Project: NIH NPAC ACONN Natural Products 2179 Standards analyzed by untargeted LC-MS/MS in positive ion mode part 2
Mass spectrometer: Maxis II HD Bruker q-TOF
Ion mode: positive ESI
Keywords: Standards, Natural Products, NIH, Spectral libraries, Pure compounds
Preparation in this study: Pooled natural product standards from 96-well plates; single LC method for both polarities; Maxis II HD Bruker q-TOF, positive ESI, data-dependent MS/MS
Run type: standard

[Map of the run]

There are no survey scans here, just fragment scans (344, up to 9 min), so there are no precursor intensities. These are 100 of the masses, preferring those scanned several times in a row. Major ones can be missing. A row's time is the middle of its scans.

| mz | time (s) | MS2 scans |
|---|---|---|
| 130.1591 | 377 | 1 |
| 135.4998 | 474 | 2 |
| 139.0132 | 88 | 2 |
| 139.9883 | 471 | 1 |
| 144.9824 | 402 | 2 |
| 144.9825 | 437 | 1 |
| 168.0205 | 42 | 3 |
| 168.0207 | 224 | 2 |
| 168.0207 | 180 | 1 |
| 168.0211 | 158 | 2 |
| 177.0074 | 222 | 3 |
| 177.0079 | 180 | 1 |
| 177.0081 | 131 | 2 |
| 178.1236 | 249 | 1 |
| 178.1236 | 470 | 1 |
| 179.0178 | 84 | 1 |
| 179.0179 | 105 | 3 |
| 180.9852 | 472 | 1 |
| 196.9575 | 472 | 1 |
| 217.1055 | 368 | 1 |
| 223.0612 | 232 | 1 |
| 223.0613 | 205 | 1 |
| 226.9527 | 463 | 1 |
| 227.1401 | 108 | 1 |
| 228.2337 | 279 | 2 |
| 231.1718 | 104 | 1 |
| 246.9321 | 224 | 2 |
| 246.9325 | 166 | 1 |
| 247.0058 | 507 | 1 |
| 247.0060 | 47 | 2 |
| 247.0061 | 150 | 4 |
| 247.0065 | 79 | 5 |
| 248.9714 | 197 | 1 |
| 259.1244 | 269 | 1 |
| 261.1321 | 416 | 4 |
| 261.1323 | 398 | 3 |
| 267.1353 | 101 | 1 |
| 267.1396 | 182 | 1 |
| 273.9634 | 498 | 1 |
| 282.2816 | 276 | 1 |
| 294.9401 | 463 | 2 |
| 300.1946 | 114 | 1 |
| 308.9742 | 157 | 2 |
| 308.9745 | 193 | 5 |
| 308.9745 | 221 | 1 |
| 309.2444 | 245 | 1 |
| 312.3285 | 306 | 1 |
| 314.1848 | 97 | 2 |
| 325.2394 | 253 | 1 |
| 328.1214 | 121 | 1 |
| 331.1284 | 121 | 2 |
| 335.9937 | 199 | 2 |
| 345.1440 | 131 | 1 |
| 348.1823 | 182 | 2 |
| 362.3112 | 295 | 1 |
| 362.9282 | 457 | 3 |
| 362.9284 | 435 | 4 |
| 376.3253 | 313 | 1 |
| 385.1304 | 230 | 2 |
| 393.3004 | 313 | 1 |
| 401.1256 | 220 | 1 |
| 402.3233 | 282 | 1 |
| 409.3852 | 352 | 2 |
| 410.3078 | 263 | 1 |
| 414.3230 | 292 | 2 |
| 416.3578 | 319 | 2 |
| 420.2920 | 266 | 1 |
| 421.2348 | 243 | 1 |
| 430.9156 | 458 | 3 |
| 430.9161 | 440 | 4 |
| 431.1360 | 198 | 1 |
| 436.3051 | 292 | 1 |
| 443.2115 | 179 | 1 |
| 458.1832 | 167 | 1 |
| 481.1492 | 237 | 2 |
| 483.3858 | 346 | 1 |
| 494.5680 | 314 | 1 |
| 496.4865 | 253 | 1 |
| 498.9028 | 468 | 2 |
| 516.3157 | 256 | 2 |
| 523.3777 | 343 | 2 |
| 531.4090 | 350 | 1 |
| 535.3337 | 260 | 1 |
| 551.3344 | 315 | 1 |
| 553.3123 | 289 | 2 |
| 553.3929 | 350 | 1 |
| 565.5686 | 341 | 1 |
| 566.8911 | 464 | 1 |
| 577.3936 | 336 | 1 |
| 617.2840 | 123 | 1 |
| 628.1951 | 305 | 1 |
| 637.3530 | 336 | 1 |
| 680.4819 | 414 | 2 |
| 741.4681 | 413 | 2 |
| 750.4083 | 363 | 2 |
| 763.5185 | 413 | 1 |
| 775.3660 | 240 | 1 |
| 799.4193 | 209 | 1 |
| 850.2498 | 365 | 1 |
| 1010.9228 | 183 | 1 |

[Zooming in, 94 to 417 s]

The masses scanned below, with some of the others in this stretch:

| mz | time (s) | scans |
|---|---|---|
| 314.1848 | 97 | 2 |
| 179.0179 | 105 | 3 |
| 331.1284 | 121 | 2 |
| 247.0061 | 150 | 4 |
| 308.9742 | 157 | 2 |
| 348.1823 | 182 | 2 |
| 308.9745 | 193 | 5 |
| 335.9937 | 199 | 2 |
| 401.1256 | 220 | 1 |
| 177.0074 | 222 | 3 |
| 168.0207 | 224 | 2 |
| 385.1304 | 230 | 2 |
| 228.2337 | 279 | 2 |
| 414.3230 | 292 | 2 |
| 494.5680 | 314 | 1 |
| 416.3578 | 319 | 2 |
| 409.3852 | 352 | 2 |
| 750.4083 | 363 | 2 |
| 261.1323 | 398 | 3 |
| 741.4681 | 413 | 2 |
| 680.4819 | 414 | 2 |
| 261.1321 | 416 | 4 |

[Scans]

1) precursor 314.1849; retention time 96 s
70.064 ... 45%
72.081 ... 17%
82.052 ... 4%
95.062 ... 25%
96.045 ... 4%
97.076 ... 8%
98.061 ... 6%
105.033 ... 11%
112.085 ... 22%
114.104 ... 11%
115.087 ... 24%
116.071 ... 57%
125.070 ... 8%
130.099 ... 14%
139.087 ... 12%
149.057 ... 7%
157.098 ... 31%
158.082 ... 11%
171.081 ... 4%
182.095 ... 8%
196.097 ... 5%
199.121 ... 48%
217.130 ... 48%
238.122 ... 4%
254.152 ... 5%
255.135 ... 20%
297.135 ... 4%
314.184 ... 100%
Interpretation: Likely formula C13H23N5O4 ([M+H]+, ion C13H24N5O4+). Confidence 0.96. Class: Polypeptides.
Candidates for C13H23N5O4 [M+H]+, with the chance of each:
- CC(=O)NC(CCCNC(=N)N)C(=O)N1CCCC1C(=O)O (in silico) (0.21)
- something else (0.79)

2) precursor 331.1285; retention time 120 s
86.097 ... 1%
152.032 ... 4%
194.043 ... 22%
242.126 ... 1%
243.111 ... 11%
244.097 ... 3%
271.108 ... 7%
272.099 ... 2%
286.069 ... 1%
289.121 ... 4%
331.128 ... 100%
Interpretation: Likely formula C15H20N2O5 ([M+Na]+, ion C15H20N2NaO5+). Confidence 0.95.
Candidates for C15H20N2O5 [M+Na]+, with the chance of each:
- CC(=O)NC(CCC(=O)O)C(=O)NCCc1ccc(O)cc1 (0.24)
- CC(=O)NC(CCC(=O)NCCc1ccc(O)cc1)C(=O)O (in silico) (0.09)
- something else (0.67)

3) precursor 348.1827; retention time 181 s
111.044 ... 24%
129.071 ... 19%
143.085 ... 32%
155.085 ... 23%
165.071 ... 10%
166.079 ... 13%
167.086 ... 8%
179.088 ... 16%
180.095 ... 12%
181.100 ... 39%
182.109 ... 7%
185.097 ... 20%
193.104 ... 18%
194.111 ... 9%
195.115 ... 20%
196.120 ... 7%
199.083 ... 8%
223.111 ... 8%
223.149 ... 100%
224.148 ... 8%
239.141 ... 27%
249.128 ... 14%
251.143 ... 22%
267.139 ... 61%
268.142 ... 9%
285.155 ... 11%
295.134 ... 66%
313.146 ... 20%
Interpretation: Likely formula C19H22O5 ([M+NH4]+, ion C19H26NO5+). Confidence 0.95. Class: Prenol lipids.
Candidates for C19H22O5 [M+NH4]+, with the chance of each:
- Gibberellin A4&A7, C=C1CC23CC1CCC2C12C=CC(O)C(C)(C(=O)O1)C2C3C(=O)O (0.46)
- 13-Deoxy-Isogibberellic acid, C=C1CC23CC1CCC2C1=CC2OC(=O)C(C)(C2O)C1C3C(=O)O (0.04)
- something else (0.50)

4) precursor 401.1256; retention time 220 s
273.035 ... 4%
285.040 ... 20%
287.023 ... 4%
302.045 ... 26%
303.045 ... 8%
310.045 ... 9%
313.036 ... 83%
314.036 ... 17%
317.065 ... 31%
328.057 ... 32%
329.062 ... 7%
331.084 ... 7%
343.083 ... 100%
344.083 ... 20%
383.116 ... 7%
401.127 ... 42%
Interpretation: Likely formula C21H20O8 ([M+H]+, ion C21H21O8+). Confidence 0.94. Class: Benzopyrans.
Candidates for C21H20O8 [M+H]+, with the chance of each:
- COc1c2c(c(O)c3c(=O)c4c(OC)c(O)ccc4oc13)C1CCCC(C)(O2)O1 (0.27)
- COc1ccc(O)c2c(=O)c3c(O)c4c(c(OC)c3oc12)OC1(C)CCCC4O1 (in silico) (0.04)
- something else (0.69)

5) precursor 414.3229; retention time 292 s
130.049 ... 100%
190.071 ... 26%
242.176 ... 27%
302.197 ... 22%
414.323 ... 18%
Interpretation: Likely formula C23H43NO5 ([M+H]+, ion C23H44NO5+). Confidence 0.96.

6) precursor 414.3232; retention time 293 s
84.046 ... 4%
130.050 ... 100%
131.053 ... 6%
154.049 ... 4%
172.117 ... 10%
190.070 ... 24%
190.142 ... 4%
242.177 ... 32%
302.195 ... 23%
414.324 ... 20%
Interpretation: Likely formula C23H43NO5 ([M+H]+, ion C23H44NO5+). Confidence 0.92.

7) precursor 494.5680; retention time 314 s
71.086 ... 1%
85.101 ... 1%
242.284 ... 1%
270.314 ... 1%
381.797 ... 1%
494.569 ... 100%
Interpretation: The ion is C34H72N+. Confidence 0.97. Class: Organonitrogen compounds.

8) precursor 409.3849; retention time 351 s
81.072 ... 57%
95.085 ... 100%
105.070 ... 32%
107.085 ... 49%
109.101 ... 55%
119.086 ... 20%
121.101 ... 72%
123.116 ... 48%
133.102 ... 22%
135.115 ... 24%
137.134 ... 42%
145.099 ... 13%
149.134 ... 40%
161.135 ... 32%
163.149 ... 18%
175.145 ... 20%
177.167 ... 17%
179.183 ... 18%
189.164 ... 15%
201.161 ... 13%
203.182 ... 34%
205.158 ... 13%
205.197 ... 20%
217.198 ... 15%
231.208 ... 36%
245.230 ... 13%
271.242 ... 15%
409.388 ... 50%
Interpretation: The ion is C30H49+. Confidence 1.00.

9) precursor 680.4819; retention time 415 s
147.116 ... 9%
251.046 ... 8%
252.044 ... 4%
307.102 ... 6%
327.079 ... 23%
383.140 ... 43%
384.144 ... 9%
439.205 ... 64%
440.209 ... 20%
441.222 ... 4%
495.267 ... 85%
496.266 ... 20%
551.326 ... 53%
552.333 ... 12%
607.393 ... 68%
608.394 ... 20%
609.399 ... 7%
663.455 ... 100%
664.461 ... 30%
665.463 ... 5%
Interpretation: The ion is C42H67NO4P+. Confidence 0.94. Class: Organic phosphoric acids and derivatives.

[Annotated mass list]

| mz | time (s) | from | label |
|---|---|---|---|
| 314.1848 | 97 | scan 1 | probably C13H23N5O4 [M+H]+ |
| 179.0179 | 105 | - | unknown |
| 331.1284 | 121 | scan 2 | probably C15H20N2O5 [M+Na]+ |
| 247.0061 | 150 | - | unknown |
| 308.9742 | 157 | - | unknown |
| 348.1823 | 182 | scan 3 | probably C19H22O5 [M+NH4]+ |
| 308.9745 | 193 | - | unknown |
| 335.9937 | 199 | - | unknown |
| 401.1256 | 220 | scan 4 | probably C21H20O8 [M+H]+ |
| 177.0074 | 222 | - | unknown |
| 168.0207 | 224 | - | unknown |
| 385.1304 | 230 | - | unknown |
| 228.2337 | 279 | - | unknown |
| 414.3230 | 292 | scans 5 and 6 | probably C23H43NO5 [M+H]+ |
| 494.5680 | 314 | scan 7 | C34H72N+ |
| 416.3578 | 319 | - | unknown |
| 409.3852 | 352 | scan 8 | C30H49+ |
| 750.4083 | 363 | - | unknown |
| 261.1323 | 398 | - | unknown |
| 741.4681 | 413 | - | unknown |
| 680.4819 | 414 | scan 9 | C42H67NO4P+ |
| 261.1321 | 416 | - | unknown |